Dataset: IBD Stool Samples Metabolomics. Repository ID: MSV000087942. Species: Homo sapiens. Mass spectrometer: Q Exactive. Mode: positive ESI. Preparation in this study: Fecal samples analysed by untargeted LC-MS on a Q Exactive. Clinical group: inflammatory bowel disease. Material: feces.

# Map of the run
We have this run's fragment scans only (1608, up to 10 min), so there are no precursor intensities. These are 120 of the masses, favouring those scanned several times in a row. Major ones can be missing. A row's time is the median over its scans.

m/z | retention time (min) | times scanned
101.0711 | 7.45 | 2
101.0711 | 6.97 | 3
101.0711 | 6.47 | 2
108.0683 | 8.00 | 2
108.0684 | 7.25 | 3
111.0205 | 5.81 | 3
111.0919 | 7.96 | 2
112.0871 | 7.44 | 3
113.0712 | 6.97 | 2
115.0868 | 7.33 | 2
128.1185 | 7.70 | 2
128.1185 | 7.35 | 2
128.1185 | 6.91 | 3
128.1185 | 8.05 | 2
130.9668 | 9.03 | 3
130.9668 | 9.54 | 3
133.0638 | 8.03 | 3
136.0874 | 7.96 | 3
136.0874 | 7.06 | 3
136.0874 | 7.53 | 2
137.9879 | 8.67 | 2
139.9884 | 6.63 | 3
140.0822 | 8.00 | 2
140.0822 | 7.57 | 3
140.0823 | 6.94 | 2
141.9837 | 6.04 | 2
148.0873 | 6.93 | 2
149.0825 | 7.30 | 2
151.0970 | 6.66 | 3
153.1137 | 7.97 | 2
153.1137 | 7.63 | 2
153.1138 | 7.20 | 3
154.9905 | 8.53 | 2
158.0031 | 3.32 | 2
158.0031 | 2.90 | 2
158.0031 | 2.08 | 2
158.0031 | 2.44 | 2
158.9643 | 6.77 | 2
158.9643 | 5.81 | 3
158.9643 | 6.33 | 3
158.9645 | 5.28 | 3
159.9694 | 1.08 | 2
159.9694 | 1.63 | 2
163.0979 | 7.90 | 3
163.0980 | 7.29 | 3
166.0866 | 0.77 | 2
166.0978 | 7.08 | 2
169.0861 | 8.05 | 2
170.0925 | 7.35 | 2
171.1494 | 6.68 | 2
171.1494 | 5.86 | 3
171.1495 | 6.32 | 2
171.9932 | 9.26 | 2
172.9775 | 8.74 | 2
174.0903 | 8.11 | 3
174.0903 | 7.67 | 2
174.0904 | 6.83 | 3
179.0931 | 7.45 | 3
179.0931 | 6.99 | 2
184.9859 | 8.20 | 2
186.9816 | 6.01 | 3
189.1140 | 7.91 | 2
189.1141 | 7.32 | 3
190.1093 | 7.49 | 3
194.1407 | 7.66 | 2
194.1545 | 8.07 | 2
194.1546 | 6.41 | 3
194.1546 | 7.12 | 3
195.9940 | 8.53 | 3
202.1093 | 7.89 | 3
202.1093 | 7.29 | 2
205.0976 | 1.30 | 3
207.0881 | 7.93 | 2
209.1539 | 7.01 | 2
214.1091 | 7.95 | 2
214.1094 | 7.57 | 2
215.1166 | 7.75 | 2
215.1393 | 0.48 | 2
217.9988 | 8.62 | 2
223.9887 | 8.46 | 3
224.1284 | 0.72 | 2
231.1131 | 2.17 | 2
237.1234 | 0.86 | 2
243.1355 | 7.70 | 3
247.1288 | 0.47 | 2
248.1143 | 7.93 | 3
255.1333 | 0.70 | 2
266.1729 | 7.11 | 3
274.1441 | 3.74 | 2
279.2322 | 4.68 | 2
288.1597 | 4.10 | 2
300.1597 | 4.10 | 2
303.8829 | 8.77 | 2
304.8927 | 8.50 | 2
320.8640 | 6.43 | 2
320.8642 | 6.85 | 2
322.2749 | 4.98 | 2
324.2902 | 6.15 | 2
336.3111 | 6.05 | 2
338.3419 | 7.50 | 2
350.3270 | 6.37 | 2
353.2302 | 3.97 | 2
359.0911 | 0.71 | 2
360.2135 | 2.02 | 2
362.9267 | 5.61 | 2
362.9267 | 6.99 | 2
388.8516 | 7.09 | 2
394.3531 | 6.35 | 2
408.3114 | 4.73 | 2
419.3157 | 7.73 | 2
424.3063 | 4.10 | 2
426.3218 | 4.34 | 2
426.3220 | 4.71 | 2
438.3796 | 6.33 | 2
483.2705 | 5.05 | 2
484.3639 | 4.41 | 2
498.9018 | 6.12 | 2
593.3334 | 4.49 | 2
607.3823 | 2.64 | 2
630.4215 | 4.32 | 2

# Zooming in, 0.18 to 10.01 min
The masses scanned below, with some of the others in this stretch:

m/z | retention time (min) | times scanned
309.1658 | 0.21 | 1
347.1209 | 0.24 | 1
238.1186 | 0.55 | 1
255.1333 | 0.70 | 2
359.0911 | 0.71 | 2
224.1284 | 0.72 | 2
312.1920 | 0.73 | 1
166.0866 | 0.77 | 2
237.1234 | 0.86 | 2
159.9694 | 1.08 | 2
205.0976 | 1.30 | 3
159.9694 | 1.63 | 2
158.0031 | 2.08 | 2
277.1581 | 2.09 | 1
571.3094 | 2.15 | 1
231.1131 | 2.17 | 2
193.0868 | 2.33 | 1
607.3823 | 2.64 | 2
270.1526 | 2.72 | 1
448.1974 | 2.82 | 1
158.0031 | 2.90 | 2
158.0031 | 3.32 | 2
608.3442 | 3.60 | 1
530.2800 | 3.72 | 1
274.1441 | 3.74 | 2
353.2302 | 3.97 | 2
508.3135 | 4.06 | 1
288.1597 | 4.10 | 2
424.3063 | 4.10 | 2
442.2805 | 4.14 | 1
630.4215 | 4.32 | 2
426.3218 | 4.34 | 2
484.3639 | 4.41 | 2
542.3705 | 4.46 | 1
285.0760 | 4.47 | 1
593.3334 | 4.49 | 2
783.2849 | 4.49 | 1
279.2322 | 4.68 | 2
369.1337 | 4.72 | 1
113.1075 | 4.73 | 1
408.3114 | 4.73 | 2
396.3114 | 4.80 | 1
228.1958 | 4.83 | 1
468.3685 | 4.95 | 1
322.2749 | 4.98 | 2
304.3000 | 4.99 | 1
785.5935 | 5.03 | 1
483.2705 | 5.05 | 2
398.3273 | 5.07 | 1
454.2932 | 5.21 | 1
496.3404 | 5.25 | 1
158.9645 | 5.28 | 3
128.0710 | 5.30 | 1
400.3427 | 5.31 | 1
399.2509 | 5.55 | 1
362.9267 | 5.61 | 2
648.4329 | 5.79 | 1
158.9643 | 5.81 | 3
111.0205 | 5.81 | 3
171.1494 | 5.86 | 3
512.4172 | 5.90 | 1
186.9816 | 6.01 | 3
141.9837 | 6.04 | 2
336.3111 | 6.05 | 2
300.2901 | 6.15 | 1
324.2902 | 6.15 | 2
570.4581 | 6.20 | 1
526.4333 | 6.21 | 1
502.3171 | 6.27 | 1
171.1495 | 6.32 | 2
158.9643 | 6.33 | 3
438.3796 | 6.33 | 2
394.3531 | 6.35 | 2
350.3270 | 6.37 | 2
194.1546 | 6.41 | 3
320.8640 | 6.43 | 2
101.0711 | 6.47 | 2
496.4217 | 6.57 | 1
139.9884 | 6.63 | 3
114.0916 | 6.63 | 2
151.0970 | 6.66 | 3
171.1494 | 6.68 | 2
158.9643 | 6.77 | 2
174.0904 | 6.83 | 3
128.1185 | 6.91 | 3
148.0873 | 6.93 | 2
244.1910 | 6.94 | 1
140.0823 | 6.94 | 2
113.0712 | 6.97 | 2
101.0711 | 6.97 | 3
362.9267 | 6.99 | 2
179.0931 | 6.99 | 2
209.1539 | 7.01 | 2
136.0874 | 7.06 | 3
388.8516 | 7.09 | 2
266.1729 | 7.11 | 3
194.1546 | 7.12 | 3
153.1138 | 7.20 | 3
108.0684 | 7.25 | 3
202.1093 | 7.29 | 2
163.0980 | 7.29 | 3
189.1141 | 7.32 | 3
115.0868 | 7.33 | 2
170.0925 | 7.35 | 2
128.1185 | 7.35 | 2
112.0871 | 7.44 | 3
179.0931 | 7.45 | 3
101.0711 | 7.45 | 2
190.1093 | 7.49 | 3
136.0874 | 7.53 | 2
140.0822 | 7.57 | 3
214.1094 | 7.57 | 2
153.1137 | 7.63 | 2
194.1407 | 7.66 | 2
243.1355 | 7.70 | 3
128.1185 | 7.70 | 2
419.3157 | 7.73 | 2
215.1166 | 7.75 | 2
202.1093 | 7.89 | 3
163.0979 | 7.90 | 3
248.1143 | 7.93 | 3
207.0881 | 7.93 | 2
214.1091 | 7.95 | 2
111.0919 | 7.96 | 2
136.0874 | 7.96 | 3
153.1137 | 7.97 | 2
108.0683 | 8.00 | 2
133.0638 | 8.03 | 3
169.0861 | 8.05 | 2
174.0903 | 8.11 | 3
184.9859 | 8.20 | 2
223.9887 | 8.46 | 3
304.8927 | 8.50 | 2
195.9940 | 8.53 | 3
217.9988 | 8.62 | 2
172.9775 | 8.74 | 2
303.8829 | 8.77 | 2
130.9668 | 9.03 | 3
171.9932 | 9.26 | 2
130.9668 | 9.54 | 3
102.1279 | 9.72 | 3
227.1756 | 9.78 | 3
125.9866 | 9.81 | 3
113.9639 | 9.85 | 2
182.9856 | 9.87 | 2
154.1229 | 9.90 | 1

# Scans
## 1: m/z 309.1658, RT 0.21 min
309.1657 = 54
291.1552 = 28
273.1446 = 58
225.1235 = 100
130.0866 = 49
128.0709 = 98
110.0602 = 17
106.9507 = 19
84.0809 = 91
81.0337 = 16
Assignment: Neutral formula C12H24N2O7 ([M+H]+); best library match fructosyl-lysine, SMILES NC(CCCCNCC(=O)C(O)C(O)C(O)CO)C(=O)O. Compound class: Organic acids and derivatives / Carboxylic acids and derivatives.
Peak assignments: 309.1657: precursor; 291.1552: C12H23N2O6+; 273.1446: C12H21N2O5+; 225.1235: C11H17N2O3+; 130.0866: C6H12NO2+ (piece *CCCCC(N)C(=O)O); 128.0709: C6H10NO2+; 110.0602: C6H8NO+; 84.0809: C5H10N+; 81.0337: C5H5O+

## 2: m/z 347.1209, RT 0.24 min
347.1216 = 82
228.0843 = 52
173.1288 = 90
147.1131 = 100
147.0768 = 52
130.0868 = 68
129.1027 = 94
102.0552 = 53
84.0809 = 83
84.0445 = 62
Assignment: Comes out with scan 1, and together they fit one molecule, C12H24N2O7, as [M+H]+ there and [M+K]+ here. Going by this scan only: Small ions: 173.1288 C8H17N2O2+, 147.1131 C6H15N2O2+, 147.0768 C5H11N2O3+, 130.0868 C6H12NO2+, 129.1027 C6H13N2O+, 102.0552 C4H8NO2+, 84.0809 C5H10N+, 84.0445 C4H6NO+. Commonly read as 84.0809 (lysine or pipecolate immonium), 84.0445 (glutamate or glutamine fragment), though other structures fit.

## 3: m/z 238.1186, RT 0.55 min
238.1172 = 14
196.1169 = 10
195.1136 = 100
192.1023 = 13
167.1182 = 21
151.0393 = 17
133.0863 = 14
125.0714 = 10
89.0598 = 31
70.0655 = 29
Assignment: Tentative composition C11H16N3O3+. A better scan would help confirm this. (p = 0.79).
Peak assignments: 238.1172: precursor; 195.1136: C10H15N2O2+; 167.1182: C9H15N2O+; 151.0393: C8H7O3+; 125.0714: C6H9N2O+; 70.0655: C4H8N+

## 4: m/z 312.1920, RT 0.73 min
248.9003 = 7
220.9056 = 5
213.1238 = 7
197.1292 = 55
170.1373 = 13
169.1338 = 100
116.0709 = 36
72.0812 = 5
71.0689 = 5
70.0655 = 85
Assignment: Tentatively Pro-Val-Pro, CC(C)C(NC(=O)C1CCCN1)C(=O)N1CCCC1C(=O)O or a related isomer (C15H25N3O4, [M+H]+). (p = 0.61). Class: Carboxylic acids and derivatives.
Peak assignments: 213.1238: C10H17N2O3+; 197.1292: C10H17N2O2+; 169.1338: C9H17N2O+; 116.0709: C5H10NO2+; 72.0812: C4H10N+; 70.0655: C4H8N+

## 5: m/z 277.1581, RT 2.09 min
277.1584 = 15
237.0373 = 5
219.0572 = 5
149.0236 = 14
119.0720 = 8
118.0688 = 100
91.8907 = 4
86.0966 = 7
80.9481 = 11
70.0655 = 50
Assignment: Likely formula C12H24N2O3S ([M+H]+, ion C12H25N2O3S+). (p = 0.90). Class: Carboxylic acids and derivatives. A better scan would help confirm this.
Possible structures for C12H24N2O3S [M+H]+ (probability): CCC(C)C(NC(=O)C(CCSC)NC)C(=O)O (in silico): 0.12; CNC(CCSC)C(=O)NC(CC(C)C)C(=O)O (in silico): 0.03; other: 0.85
Peak assignments: 277.1584: precursor; 118.0688: C5H12NS+; 86.0966: C5H12N+; 70.0655: C4H8N+

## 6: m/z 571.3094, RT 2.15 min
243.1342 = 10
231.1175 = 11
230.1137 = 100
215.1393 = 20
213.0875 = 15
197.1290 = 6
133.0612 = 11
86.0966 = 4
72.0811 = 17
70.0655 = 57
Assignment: Tentative composition C25H43N6O9+. Another ion of the same compound would help confirm this. (p = 0.70).
Peak assignments: 243.1342: C11H19N2O4+; 230.1137: C9H16N3O4+; 215.1393: C10H19N2O3+; 213.0875: C9H13N2O4+; 197.1290: C10H17N2O2+; 133.0612: C4H9N2O3+; 86.0966: C5H12N+; 72.0811: C4H10N+; 70.0655: C4H8N+

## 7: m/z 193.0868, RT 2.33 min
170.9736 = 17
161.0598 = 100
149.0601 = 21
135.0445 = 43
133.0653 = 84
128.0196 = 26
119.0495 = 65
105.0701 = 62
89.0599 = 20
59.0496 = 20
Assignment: Tentatively Sinapyl alcohol, COc1cc(C=CCO)cc(OC)c1O or a related isomer (C11H14O4, [M+H-H2O]+). A better scan would help confirm this. (p = 0.67).
Possible structures for C11H14O4 [M+H-H2O]+ (probability): Sinapyl alcohol, COc1cc(C=CCO)cc(OC)c1O: 0.30; other: 0.70
Peak assignments: 161.0598: C10H9O2+; 149.0601: C9H9O2+; 135.0445: C8H7O2+; 133.0653: C9H9O+; 119.0495: C8H7O+; 105.0701: C8H9+; 59.0496: C3H7O+

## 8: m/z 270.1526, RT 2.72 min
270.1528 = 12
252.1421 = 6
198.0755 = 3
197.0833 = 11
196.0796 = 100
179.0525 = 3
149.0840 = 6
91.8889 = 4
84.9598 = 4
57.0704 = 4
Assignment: Formula candidates: C14H24NO2S+, score 0.89. Top candidate: [M+H]+ of C14H23NO2S. If C14H24NO2S+: fragment formulas: 252.1421 C14H22NOS+, 196.0796 C10H14NOS+.

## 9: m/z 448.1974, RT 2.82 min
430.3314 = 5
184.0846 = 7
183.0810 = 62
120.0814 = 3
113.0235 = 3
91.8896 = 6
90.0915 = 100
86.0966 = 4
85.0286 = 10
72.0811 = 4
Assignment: Tentative composition C23H30NO8+. (p = 0.52).
Peak assignments: 183.0810: C13H11O+; 90.0915: C4H12NO+; 85.0286: C4H5O2+; 72.0811: C4H10N+

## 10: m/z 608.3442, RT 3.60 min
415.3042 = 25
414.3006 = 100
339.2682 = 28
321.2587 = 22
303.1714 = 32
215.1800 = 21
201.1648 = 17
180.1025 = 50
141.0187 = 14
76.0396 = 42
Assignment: Tentative composition C32H50NO10+. (p = 0.67).
Possible structures for C32H51NO11 [M+H-H2O]+ (probability): Glycochenodeoxycholic acid 3-glucuronide, CC(CCC(=O)NCC(=O)O)C1CCC2C3C(O)CC4CC(OC5OC(C(=O)O)C(O)C(O)C5O)CCC4(C)C3CCC12C: 0.23; other: 0.77
Peak assignments: 414.3006: C26H40NO3+; 339.2682: C24H35O+; 321.2587: C24H33+; 215.1800: C16H23+; 201.1648: C15H21+; 180.1025: C10H14NO2+; 141.0187: C6H5O4+; 76.0396: C2H6NO2+

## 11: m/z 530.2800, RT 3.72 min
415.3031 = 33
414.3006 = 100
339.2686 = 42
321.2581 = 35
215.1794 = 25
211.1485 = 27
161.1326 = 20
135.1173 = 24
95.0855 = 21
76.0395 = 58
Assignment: Ion formula C26H44NO8S+; adduct and structure open. (p = 0.93). Class: Steroids and steroid derivatives.
Peak assignments: 339.2686: C24H35O+; 321.2581: C24H33+; 215.1794: C16H23+; 211.1485: C16H19+; 161.1326: C12H17+; 135.1173: C10H15+; 95.0855: C7H11+; 76.0395: C2H6NO2+

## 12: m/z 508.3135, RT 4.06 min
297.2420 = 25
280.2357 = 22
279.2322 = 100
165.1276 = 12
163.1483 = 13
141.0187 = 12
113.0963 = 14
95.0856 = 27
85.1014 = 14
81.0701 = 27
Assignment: Small ions: 165.1276 C11H17O+, 163.1483 C12H19+, 141.0187 C6H5O4+, 113.0963 C7H13O+, 95.0856 C7H11+, 85.1014 C6H13+, 81.0701 C6H9+.

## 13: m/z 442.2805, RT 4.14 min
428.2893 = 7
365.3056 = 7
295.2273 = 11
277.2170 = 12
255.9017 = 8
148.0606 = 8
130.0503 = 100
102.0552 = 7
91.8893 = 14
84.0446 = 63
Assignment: Likely formula C23H39NO7 ([M+H]+, ion C23H40NO7+). (p = 0.87). Class: Carboxylic acids and derivatives.
Peak assignments: 295.2273: C18H31O3+; 277.2170: C18H29O2+; 148.0606: C5H10NO4+; 130.0503: C5H8NO3+; 102.0552: C4H8NO2+; 84.0446: C4H6NO+

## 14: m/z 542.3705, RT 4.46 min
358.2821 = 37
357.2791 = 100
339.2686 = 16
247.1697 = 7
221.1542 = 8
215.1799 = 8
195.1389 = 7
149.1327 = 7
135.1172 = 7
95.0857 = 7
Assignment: Likely formula C29H48O8 ([M+NH4]+, ion C29H52NO8+). Some main peaks are unassigned, so the spectrum may be mixed.

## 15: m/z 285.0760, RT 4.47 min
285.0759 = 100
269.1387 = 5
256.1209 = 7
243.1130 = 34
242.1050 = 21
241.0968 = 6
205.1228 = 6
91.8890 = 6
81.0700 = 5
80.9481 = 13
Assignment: Ion formula C16H13O5+; adduct and structure open. A better scan would help confirm this.

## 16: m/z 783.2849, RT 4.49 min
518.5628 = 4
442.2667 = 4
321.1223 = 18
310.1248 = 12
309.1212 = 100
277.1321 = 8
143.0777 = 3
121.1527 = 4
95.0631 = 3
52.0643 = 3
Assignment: Tentative composition C39H44N4NaO12+. (p = 0.55).
Possible structures for C39H44N4O12 [M+Na]+ (probability): Bilirubin glucuronide, C=CC1=C(C)C(=Cc2[nH]c(Cc3[nH]c(C=C4NC(=O)C(C)=C4C=C)c(C)c3CCC(=O)O)c(CCC(=O)OC3OC(C(=O)O)C(O)C(O)C3O)c2C)NC1=O: 0.24; mono(glucosyluronic acid)bilirubin, C=CC1=C(C)C(=Cc2[nH]c(Cc3[nH]c(C=C4NC(=O)C(C)=C4C=C)c(C)c3CCC(=O)OC3OC(C(=O)O)C(O)C(O)C3O)c(CCC(=O)O)c2C)NC1=O: 0.20; other: 0.56
Peak assignments: 321.1223: C17H18N2NaO3+; 309.1212: C16H18N2NaO3+; 277.1321: C16H18N2NaO+

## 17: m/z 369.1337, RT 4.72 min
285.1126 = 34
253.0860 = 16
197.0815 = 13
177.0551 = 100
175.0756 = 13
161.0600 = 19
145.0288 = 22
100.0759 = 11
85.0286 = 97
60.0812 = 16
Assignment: [M+H]+ of C21H20O6: curcumin, COc1cc(C=CC(=O)CC(=O)C=Cc2ccc(O)c(OC)c2)ccc1O, or an isomer much like it. (p = 0.98).
Possible structures for C21H20O6 [M+H]+ (probability): curcumin, COc1cc(C=CC(=O)CC(=O)C=Cc2ccc(O)c(OC)c2)ccc1O: 0.48; COc1ccc(C=CC(=O)CC(=O)C=Cc2cccc(O)c2OC)cc1O: 0.22; COc1ccc(C=CC(=O)CC(=O)C=Cc2ccc(O)c(OC)c2)cc1O: 0.08; COc1ccc(C=CC(=O)CC(=O)C=Cc2c(O)cccc2OC)cc1O: 0.04; COc1ccc(C=CC(=O)C=C(O)C=Cc2ccc(OC)c(O)c2)cc1O: 0.03; other: 0.15
Peak assignments: 285.1126: C17H17O4+; 253.0860: C16H13O3+; 197.0815: C10H13O4+; 177.0551: C10H9O3+; 175.0756: C11H11O2+; 161.0600: C10H9O2+; 145.0288: C9H5O2+; 85.0286: C4H5O2+

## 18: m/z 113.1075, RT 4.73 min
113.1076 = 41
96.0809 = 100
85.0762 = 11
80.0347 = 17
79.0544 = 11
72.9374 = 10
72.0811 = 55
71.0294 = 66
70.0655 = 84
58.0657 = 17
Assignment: Ion formula C6H13N2+; adduct and structure open. (p = 1.00).
Peak assignments: 113.1076: precursor; 96.0809: C6H10N+; 85.0762: C4H9N2+; 72.0811: C4H10N+; 70.0655: C4H8N+; 58.0657: C3H8N+

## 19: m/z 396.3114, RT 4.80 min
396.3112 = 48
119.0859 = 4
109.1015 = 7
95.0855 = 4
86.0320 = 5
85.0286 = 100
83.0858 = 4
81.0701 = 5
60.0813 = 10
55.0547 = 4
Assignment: Ion formula C23H42NO4+; adduct and structure open. (p = 1.00). Class: Fatty Acyls.
Peak assignments: 396.3112: precursor; 119.0859: C9H11+; 109.1015: C8H13+; 85.0286: C4H5O2+; 83.0858: C6H11+; 81.0701: C6H9+; 60.0813: C3H10N+

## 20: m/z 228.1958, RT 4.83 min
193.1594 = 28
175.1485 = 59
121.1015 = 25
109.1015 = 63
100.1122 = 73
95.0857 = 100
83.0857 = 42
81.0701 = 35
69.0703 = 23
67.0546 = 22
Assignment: Ion formula C13H26NO2+; adduct and structure open. (p = 1.00).
Peak assignments: 193.1594: C13H21O+; 175.1485: C13H19+; 121.1015: C9H13+; 109.1015: C8H13+; 100.1122: C6H14N+; 95.0857: C7H11+; 83.0857: C6H11+; 81.0701: C6H9+; 69.0703: C5H9+; 67.0546: C5H7+

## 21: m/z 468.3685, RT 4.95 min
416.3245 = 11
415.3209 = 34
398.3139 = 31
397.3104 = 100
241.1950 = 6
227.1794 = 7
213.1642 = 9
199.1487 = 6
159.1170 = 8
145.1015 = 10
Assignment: C27H46O5, seen as [M+NH4]+. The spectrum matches trihydroxycholestanoic acid, OC1CC2CC(O)CCC2(C)C2CC(O)C3(C)C(C(C)CCCC(C)C(=O)O)CCC3C12 (MSI level 2). Belongs to Lipids and lipid-like molecules > Steroids and steroid derivatives.
Peak assignments: 415.3209: C27H43O3+; 397.3104: C27H41O2+; 241.1950: C18H25+; 227.1794: C17H23+; 213.1642: C16H21+; 199.1487: C15H19+; 159.1170: C12H15+; 145.1015: C11H13+

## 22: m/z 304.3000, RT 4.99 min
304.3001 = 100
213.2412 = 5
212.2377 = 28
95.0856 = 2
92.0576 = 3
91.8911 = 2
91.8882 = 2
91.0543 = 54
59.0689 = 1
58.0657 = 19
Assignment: [M]+ of C21H38N: Benzododecinium, CCCCCCCCCCCC[N+](C)(C)Cc1ccccc1, or an isomer much like it. (p = 0.95). Class: Benzene and substituted derivatives.
Peak assignments: 304.3001: precursor; 212.2377: C14H30N+; 91.0543: C7H7+; 58.0657: C3H8N+

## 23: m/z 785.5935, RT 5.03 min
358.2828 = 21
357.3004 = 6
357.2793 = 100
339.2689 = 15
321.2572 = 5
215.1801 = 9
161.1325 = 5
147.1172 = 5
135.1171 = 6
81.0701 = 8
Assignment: Ion formula C48H81O8+; adduct and structure open. (p = 0.99). Class: Steroids and steroid derivatives.
Peak assignments: 357.3004: C21H41O4+; 357.2793: C24H37O2+; 339.2689: C24H35O+; 215.1801: C16H23+; 161.1325: C12H17+; 147.1172: C11H15+; 135.1171: C10H15+; 81.0701: C6H9+

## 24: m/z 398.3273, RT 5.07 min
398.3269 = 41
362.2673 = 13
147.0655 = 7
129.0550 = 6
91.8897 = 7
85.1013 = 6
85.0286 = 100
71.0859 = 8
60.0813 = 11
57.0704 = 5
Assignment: Lipid: CAR 16:1 (C23H43NO4, [M+H]+).
Peak assignments: 398.3269: precursor; 147.0655: C6H11O4+; 129.0550: C6H9O3+; 85.1013: C6H13+; 85.0286: C4H5O2+; 71.0859: C5H11+; 60.0813: C3H10N+; 57.0704: C4H9+

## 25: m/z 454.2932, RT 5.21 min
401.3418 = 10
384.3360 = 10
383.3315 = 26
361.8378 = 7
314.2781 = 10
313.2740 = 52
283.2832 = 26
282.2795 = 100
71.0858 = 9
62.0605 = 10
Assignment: LPE 16:0, C21H44NO7P, [M+H]+; lysophosphatidylethanolamine by its class-specific fragments.
Peak assignments: 313.2740: C19H37O3+; 282.2795: C18H36NO+; 71.0858: C5H11+; 62.0605: C2H8NO+

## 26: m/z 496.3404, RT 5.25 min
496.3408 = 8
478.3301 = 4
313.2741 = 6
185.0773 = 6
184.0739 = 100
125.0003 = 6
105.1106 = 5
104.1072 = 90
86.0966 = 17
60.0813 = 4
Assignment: lysophosphatidylcholine; LPC 16:0; C24H50NO7P; [M+H]+.
Peak assignments: 496.3408: precursor; 313.2741: C19H37O3+; 184.0739: C5H15NO4P+; 125.0003: C2H6O4P+; 104.1072: C5H14NO+; 86.0966: C5H12N+; 60.0813: C3H10N+

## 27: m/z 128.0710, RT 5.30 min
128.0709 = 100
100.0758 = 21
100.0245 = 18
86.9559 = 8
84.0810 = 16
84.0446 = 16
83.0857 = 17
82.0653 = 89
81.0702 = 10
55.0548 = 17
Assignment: Ion formula C6H10NO2+; adduct and structure open. (p = 1.00).
Peak assignments: 128.0709: precursor; 100.0758: C5H10NO+; 84.0810: C5H10N+; 84.0446: C4H6NO+; 82.0653: C5H8N+; 55.0548: C4H7+

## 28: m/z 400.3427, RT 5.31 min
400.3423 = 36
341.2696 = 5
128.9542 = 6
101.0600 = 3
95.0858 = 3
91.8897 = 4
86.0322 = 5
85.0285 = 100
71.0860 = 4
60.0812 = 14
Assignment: CAR 16:0, C23H45NO4, [M+H]+; acylcarnitine by its class-specific fragments.
Peak assignments: 400.3423: precursor; 341.2696: C20H37O4+; 85.0285: C4H5O2+; 60.0812: C3H10N+

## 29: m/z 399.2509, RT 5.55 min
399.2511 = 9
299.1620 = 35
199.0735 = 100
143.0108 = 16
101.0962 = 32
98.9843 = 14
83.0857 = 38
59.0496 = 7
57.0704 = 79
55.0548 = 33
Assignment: [M+H]+ of C18H39O7P: Tri(butoxyethyl)phosphate, CCCCOCCOP(=O)(OCCOCCCC)OCCOCCCC. (p = 0.95). Class: Organic phosphoric acids and derivatives.
Possible structures for C18H39O7P [M+H]+ (probability): Tri(butoxyethyl)phosphate, CCCCOCCOP(=O)(OCCOCCCC)OCCOCCCC: 0.95; other: 0.05
Peak assignments: 399.2511: precursor; 299.1620: C12H28O6P+ (piece *OP(=O)(OCCOCCCC)OCCOCCCC); 199.0735: C6H16O5P+; 143.0108: C2H8O5P+; 101.0962: C6H13O+ (piece *CCOCCCC); 98.9843: H4O4P+; 83.0857: C6H11+; 59.0496: C3H7O+; 57.0704: C4H9+ (piece *CCCC); 55.0548: C4H7+

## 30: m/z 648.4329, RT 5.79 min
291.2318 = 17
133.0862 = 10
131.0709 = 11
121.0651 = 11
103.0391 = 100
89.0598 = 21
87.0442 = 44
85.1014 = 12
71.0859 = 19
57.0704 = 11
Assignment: Likely formula C33H58O11 ([M+NH4]+, ion C33H62NO11+). (p = 0.97). Class: Phenol ethers.
Possible structures for C33H58O11 [M+NH4]+ (probability): CCCCCCCCCc1ccc(OCCOCCOCCOCCOCCOCCOCCOCCOCC(=O)O)cc1 (in silico): 0.11; CCC(C)CCC(CC)c1ccc(OCCOCCOCCOCCOCCOCCOCCOCCOCC(=O)O)cc1: 0.05; other: 0.84
Peak assignments: 291.2318: C19H31O2+; 133.0862: C6H13O3+; 131.0709: C6H11O3+; 121.0651: C8H9O+; 103.0391: C4H7O3+; 89.0598: C4H9O2+; 87.0442: C4H7O2+; 85.1014: C6H13+; 71.0859: C5H11+; 57.0704: C4H9+

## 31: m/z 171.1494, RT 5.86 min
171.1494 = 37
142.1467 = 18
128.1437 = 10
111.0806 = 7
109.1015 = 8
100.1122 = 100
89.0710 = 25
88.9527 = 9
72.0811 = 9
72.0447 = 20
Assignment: Likely formula C9H18N2O ([M+H]+, ion C9H19N2O+). (p = 0.91).
Possible structures for C9H18N2O [M+H]+ (probability): 3-amino-N-cyclohexylpropanamide, NCCC(=O)NC1CCCCC1: 0.04; 1-Cyclohexyl-3-ethylurea, CCNC(=O)NC1CCCCC1: 0.04; 2-amino-N-cyclohexylpropanamide, CC(N)C(=O)NC1CCCCC1: 0.03; other: 0.89
Peak assignments: 171.1494: precursor; 128.1437: C8H18N+; 111.0806: C7H11O+; 109.1015: C8H13+; 100.1122: C6H14N+; 89.0710: C3H9N2O+; 72.0811: C4H10N+; 72.0447: C3H6NO+

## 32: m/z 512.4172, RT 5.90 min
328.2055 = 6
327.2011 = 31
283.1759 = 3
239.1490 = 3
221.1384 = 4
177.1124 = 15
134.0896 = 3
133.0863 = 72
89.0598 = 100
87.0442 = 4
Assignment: Likely formula C26H54O8 ([M+NH4]+, ion C26H58NO8+). (p = 0.95). Class: Organooxygen compounds.
Peak assignments: 327.2011: C14H31O8+; 177.1124: C8H17O4+; 133.0863: C6H13O3+; 89.0598: C4H9O2+

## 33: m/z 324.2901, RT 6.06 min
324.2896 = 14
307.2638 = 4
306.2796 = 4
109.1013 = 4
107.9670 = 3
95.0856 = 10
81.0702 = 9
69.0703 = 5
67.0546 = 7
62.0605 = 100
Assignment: [M+H]+ of NAE 18:2, C20H37NO2. (p = 0.97).
Peak assignments: 324.2896: precursor; 307.2638: C20H35O2+; 109.1013: C8H13+; 95.0856: C7H11+; 81.0702: C6H9+; 69.0703: C5H9+; 67.0546: C5H7+; 62.0605: C2H8NO+

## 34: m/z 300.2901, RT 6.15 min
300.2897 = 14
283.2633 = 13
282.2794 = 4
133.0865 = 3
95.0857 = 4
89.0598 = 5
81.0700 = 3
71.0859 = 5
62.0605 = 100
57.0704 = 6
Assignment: Putatively Palmitoylethanolamide (C18H37NO2, [M+H]+): CCCCCCCCCCCCCCCC(=O)NCCO The spectrum does not place double bonds or branches. (Organic acids and derivatives > Carboximidic acids and derivatives).
Peak assignments: 300.2897: precursor; 283.2633: C18H35O2+; 282.2794: C18H36NO+; 95.0857: C7H11+; 81.0700: C6H9+; 71.0859: C5H11+; 62.0605: C2H8NO+; 57.0704: C4H9+

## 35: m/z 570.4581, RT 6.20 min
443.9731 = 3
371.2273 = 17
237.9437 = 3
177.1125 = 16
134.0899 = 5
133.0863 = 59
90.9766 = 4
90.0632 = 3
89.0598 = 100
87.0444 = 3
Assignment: Likely formula C29H60O9 ([M+NH4]+, ion C29H64NO9+). (p = 0.95). Class: Organooxygen compounds.
Possible structures for C29H60O9 [M+NH4]+ (probability): CCCCCCCCCCCC(C)OCCOCCOCCOCCOCCOCCOCCOCCO: 0.26; CCCCCCCCCCCCCOCCOCCOCCOCCOCCOCCOCCOCCO: 0.14; CCCCCCCCCCC(CC)OCCOCCOCCOCCOCCOCCOCCOCCO (in silico): 0.04; CCCCCCC(CCCCCC)OCCOCCOCCOCCOCCOCCOCCOCCO (in silico): 0.03; other: 0.53
Peak assignments: 371.2273: C16H35O9+; 177.1125: C8H17O4+; 133.0863: C6H13O3+; 89.0598: C4H9O2+

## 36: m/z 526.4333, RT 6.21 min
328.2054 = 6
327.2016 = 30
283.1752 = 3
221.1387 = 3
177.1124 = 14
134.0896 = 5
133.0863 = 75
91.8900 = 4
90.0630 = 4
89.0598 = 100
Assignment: Likely formula C27H56O8 ([M+NH4]+, ion C27H60NO8+). (p = 0.98). Class: Organooxygen compounds.
Possible structures for C27H56O8 [M+NH4]+ (probability): CCCCCCCCCCCCCOCCOCCOCCOCCOCCOCCOCCO: 0.19; CCCCCCCCCCCC(C)OCCOCCOCCOCCOCCOCCOCCO (in silico): 0.10; other: 0.71
Peak assignments: 327.2016: C14H31O8+

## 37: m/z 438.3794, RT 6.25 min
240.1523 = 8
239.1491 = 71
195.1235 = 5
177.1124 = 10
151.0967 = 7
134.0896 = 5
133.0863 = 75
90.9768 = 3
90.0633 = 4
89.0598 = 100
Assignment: Likely formula C23H48O6 ([M+NH4]+, ion C23H52NO6+). (p = 0.90). Class: Organooxygen compounds.
Possible structures for C23H48O6 [M+NH4]+ (probability): 2-[2-[2-[2-(2-tridecoxyethoxy)ethoxy]ethoxy]ethoxy]ethanol, CCCCCCCCCCCCCOCCOCCOCCOCCOCCO: 0.13; CCCCCCCCCCCC(C)OCCOCCOCCOCCOCCO (in silico): 0.08; CCCCCCCC(CCCCC)OCCOCCOCCOCCOCCO: 0.03; other: 0.76
Peak assignments: 239.1491: C10H23O6+; 195.1235: C8H19O5+; 151.0967: C6H15O4+

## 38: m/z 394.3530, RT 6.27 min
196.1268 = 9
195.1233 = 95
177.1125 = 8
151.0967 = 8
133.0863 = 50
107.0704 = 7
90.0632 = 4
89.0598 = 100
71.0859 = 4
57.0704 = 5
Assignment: Likely formula C21H44O5 ([M+NH4]+, ion C21H48NO5+). (p = 0.98). Class: Organooxygen compounds.
Possible structures for C21H44O5 [M+NH4]+ (probability): 2-[2-[2-(2-tridecoxyethoxy)ethoxy]ethoxy]ethanol, CCCCCCCCCCCCCOCCOCCOCCOCCO: 0.13; 2-[2-[2-(2-tridecan-7-yloxyethoxy)ethoxy]ethoxy]ethanol, CCCCCCC(CCCCCC)OCCOCCOCCOCCO: 0.06; CCCCCCCCCCCC(C)OCCOCCOCCOCCO (in silico): 0.04; other: 0.77
Peak assignments: 195.1233: C8H19O5+; 151.0967: C6H15O4+; 107.0704: C4H11O3+; 57.0704: C4H9+

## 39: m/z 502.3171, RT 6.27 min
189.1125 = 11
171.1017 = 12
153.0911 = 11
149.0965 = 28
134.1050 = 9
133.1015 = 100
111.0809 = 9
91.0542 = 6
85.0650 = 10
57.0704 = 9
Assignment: [M+NH4]+ of C29H40O6; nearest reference CCCc1ccc(C2OC(C(O)CO)C3OC(c4ccc(CCC)cc4)OC(CCC)C3O2)cc1, or a close isomer. Compound class: Benzene and substituted derivatives.
Peak assignments: 189.1125: C9H17O4+; 171.1017: C9H15O3+; 153.0911: C9H13O2+; 149.0965: C10H13O+; 133.1015: C10H13+; 91.0542: C7H7+; 85.0650: C5H9O+

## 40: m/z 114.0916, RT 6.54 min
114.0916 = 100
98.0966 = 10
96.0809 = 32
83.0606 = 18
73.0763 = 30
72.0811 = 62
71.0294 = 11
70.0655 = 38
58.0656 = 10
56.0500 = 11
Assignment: Ion formula C6H12NO+; adduct and structure open. (p = 0.96).
Peak assignments: 114.0916: precursor; 96.0809: C6H10N+; 72.0811: C4H10N+; 70.0655: C4H8N+; 58.0656: C3H8N+; 56.0500: C3H6N+

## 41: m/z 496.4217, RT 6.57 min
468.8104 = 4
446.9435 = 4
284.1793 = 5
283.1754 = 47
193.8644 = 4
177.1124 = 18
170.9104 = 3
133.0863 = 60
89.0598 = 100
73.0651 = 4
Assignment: Likely formula C26H54O7 ([M+NH4]+, ion C26H58NO7+). (p = 0.90). Class: Organooxygen compounds.
Peak assignments: 283.1754: C12H27O7+

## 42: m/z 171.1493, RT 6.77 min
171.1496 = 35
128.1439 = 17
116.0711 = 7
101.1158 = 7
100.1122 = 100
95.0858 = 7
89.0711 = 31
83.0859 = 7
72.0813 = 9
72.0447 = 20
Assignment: Likely formula C9H18N2O ([M+H]+, ion C9H19N2O+). (p = 0.92).
Possible structures for C9H18N2O [M+H]+ (probability): 3-amino-N-cyclohexylpropanamide, NCCC(=O)NC1CCCCC1: 0.04; 1-Cyclohexyl-3-ethylurea, CCNC(=O)NC1CCCCC1: 0.04; 2-amino-N-cyclohexylpropanamide, CC(N)C(=O)NC1CCCCC1: 0.03; other: 0.89
Peak assignments: 171.1496: precursor; 128.1439: C8H18N+; 100.1122: C6H14N+; 95.0858: C7H11+; 89.0711: C3H9N2O+; 83.0859: C6H11+; 72.0813: C4H10N+; 72.0447: C3H6NO+

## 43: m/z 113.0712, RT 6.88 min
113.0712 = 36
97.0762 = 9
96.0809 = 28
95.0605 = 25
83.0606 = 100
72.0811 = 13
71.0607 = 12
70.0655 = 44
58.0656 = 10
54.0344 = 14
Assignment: Likely formula C5H8N2O ([M+H]+, ion C5H9N2O+). (p = 0.77).
Peak assignments: 113.0712: precursor; 95.0605: C5H7N2+; 83.0606: C4H7N2+; 71.0607: C3H7N2+; 70.0655: C4H8N+; 58.0656: C3H8N+; 54.0344: C3H4N+

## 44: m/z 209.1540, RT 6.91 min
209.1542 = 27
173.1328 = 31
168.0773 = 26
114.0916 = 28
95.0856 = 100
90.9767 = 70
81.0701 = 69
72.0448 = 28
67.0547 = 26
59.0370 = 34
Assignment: Ion formula C13H21O2+; adduct and structure open. (p = 1.00).
Peak assignments: 209.1542: precursor; 173.1328: C13H17+; 95.0856: C7H11+; 81.0701: C6H9+; 67.0547: C5H7+

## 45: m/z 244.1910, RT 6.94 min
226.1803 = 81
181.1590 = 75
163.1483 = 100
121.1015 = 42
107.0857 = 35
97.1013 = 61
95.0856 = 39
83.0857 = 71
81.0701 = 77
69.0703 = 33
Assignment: Level 3: related to the [M+H]+ ion of Brassylic acid, O=C(O)CCCCCCCCCCCC(=O)O, with +HN -O (-0.9840 Da). Formula C13H25NO3, [M+H]+. Likely change: O replaced by NH (such as acid to amide). The link is tentative.
Peak assignments: 226.1803: C13H24NO2+; 181.1590: C12H21O+; 163.1483: C12H19+; 121.1015: C9H13+; 107.0857: C8H11+; 97.1013: C7H13+; 95.0856: C7H11+; 83.0857: C6H11+; 81.0701: C6H9+; 69.0703: C5H9+

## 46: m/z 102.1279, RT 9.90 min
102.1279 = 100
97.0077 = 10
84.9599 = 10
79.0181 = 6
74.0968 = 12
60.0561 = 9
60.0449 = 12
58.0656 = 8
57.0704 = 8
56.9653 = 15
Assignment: Likely formula C6H15N ([M+H]+, ion C6H16N+).

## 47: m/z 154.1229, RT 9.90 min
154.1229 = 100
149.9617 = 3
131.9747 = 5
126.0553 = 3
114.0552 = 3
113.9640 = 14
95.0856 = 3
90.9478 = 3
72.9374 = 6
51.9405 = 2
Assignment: Tentative composition C9H16NO+. A better scan would help confirm this.

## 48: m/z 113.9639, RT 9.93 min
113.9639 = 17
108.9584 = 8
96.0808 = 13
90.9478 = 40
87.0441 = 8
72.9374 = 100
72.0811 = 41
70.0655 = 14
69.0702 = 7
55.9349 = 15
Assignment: Likely iron adduct ion: FeC2H4NO+. A better scan would help confirm this. (p = 0.95)

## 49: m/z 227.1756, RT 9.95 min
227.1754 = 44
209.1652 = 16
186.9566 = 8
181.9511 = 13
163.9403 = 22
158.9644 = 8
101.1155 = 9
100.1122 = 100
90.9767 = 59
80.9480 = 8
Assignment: Tentative composition C12H23N2O2+. (p = 0.81).
Possible structures for C12H22N2O2 [M+H]+ (probability): 1,8-diazacyclotetradecane-2,7-dione, O=C1CCCCC(=O)NCCCCCCN1: 0.25; other: 0.75
Peak assignments: 227.1754: precursor; 209.1652: C12H21N2O+; 100.1122: C6H14N+

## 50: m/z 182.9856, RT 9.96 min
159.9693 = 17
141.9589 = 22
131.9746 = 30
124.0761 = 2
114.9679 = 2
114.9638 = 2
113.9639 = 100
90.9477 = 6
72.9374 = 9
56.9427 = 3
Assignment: Likely inorganic or metal-containing ion. (p = 0.80)

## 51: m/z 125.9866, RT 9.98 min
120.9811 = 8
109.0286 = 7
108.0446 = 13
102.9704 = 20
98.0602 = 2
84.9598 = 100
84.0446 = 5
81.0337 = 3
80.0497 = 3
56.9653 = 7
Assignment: Likely calcium adduct ion: CaC3H4NO2+. (p = 0.65)

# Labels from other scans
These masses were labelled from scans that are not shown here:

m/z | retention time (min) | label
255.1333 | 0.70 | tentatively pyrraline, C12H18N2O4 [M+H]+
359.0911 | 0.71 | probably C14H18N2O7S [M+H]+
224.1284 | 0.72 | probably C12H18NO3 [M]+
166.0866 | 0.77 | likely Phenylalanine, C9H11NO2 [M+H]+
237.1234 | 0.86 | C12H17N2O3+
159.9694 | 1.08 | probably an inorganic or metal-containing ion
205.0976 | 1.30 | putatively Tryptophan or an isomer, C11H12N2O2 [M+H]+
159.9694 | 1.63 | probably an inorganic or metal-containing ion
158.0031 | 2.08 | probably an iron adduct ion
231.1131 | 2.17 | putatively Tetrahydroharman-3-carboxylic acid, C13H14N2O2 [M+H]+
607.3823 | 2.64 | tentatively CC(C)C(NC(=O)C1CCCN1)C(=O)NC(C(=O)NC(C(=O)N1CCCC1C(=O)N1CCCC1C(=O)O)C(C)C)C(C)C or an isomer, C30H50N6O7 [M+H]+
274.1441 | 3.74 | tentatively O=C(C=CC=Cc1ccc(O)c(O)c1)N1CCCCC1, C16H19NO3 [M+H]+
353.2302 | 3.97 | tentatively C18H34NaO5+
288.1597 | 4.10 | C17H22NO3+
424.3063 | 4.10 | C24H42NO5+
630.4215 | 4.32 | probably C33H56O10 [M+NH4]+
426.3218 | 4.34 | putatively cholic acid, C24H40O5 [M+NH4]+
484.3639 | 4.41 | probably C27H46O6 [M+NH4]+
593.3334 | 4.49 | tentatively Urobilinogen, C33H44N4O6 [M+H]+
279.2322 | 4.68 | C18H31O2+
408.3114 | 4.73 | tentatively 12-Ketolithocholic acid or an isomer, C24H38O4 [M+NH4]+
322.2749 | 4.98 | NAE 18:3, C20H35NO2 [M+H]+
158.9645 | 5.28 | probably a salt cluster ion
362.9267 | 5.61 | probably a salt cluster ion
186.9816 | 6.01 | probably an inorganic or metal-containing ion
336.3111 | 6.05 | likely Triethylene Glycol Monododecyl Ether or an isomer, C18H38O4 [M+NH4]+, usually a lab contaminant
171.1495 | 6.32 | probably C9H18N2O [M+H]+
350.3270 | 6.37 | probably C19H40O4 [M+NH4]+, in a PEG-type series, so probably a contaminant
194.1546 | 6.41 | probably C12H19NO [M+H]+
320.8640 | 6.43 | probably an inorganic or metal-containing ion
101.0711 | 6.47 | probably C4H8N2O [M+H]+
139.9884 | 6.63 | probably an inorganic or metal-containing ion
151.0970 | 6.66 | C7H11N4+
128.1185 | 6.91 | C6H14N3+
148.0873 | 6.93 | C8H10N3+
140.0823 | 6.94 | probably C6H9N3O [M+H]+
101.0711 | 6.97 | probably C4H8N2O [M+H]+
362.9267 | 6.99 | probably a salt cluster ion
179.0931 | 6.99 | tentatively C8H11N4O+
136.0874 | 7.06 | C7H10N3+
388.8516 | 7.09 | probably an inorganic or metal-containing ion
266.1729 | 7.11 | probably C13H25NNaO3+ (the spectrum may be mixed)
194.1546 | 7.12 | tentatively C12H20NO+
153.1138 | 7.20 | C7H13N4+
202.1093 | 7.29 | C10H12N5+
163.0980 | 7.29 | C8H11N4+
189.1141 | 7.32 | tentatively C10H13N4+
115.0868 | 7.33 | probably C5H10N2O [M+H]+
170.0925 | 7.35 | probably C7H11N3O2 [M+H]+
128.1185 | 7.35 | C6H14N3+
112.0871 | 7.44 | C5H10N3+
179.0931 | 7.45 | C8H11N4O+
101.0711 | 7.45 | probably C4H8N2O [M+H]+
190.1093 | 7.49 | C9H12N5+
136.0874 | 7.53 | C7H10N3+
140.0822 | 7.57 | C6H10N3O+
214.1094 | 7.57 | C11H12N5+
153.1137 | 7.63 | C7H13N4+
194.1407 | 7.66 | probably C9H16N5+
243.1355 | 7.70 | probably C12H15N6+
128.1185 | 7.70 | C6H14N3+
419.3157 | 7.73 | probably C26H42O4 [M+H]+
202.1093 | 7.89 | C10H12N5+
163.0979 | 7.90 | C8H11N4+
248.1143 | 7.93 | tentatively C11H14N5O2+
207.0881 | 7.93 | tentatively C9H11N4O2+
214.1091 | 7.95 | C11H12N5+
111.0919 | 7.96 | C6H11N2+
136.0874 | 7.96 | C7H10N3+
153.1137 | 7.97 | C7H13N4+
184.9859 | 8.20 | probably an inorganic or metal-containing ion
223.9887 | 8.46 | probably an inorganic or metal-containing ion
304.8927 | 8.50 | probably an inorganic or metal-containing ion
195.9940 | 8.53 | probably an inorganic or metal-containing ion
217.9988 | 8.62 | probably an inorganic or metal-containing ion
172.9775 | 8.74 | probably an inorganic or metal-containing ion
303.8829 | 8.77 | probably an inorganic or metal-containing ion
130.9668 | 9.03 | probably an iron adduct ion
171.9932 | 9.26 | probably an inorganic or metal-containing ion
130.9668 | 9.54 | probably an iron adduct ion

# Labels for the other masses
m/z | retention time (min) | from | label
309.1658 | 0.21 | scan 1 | putatively fructosyl-lysine, C12H24N2O7 [M+H]+
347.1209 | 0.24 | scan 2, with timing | probably [M+K]+ of the molecule that gives 309.1658 (putatively fructosyl-lysine)
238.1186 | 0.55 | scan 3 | tentatively C11H16N3O3+
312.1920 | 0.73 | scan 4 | tentatively Pro-Val-Pro or an isomer, C15H25N3O4 [M+H]+
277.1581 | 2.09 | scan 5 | probably C12H24N2O3S [M+H]+
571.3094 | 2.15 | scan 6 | tentatively C25H43N6O9+
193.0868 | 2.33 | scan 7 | tentatively Sinapyl alcohol or an isomer, C11H14O4 [M+H-H2O]+
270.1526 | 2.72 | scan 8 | unknown
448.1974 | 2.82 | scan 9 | tentatively C23H30NO8+
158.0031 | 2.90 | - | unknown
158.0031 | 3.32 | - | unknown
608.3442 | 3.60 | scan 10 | tentatively C32H50NO10+
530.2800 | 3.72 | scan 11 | C26H44NO8S+
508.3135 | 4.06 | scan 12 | unknown
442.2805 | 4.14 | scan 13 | probably C23H39NO7 [M+H]+
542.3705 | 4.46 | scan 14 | probably C29H48O8 [M+NH4]+ (the spectrum may be mixed)
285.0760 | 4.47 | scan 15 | probably C16H13O5+
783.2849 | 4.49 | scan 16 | tentatively C39H44N4NaO12+
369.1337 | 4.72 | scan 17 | curcumin or an isomer, C21H20O6 [M+H]+
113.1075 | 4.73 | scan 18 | C6H13N2+
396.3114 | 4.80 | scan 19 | C23H42NO4+
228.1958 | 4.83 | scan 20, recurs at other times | C13H26NO2+ (perhaps background, or a peak's tail)
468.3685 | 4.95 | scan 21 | putatively trihydroxycholestanoic acid, C27H46O5 [M+NH4]+
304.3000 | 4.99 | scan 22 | Benzododecinium or an isomer, C21H38N [M]+, usually a lab contaminant
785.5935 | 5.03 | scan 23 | C48H81O8+
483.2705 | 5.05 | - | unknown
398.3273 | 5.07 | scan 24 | CAR 16:1, C23H43NO4 [M+H]+
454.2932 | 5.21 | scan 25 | LPE 16:0, C21H44NO7P [M+H]+
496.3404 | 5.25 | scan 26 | LPC 16:0, C24H50NO7P [M+H]+
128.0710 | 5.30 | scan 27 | C6H10NO2+
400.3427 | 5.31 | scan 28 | CAR 16:0, C23H45NO4 [M+H]+
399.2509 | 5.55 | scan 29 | Tri(butoxyethyl)phosphate, C18H39O7P [M+H]+, usually a lab contaminant
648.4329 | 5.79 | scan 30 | probably C33H58O11 [M+NH4]+
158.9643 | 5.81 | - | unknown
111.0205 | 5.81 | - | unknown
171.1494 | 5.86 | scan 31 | probably C9H18N2O [M+H]+
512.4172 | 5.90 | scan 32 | probably C26H54O8 [M+NH4]+, in a PEG-type series, so probably a contaminant
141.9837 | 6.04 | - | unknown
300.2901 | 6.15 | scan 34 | putatively Palmitoylethanolamide or an isomer, C18H37NO2 [M+H]+
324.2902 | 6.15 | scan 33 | NAE 18:2, C20H37NO2 [M+H]+
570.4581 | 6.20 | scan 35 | probably C29H60O9 [M+NH4]+, in a PEG-type series, so probably a contaminant
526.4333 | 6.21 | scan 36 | probably C27H56O8 [M+NH4]+, in a PEG-type series, so probably a contaminant
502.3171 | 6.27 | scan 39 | tentatively CCCc1ccc(C2OC(C(O)CO)C3OC(c4ccc(CCC)cc4)OC(CCC)C3O2)cc1 or an isomer, C29H40O6 [M+NH4]+
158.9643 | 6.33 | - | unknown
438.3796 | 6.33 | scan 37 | probably C23H48O6 [M+NH4]+, in a PEG-type series, so probably a contaminant
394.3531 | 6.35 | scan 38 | probably C21H44O5 [M+NH4]+, in a PEG-type series, so probably a contaminant
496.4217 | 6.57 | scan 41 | probably C26H54O7 [M+NH4]+
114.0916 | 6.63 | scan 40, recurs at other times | C6H12NO+ (perhaps background, or a peak's tail)
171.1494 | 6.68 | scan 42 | probably C9H18N2O [M+H]+
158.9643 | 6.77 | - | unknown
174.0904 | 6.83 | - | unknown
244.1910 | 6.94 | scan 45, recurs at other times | probably C13H25NO3 [M+H]+ (perhaps background, or a peak's tail)
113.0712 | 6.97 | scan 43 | probably C5H8N2O [M+H]+
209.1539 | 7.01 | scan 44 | C13H21O2+
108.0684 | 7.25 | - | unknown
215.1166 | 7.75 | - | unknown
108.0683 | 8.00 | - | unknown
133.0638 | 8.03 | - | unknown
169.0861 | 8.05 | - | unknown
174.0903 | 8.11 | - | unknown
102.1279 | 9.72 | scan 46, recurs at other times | probably C6H15N [M+H]+ (perhaps background, or a peak's tail)
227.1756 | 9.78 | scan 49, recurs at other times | tentatively C12H23N2O2+ (perhaps background, or a peak's tail)
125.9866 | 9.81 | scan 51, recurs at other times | probably a calcium adduct ion (perhaps background, or a peak's tail)
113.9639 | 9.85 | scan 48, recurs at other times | probably an iron adduct ion (perhaps background, or a peak's tail)
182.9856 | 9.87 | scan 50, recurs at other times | probably an inorganic or metal-containing ion (perhaps background, or a peak's tail)
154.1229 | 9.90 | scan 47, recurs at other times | tentatively C9H16NO+ (perhaps background, or a peak's tail)

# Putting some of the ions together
- At 0.21 min, 2 masses probably come from one molecule, putatively fructosyl-lysine (C12H24N2O7): 309.1658 [M+H]+ and 347.1209 [M+K]+.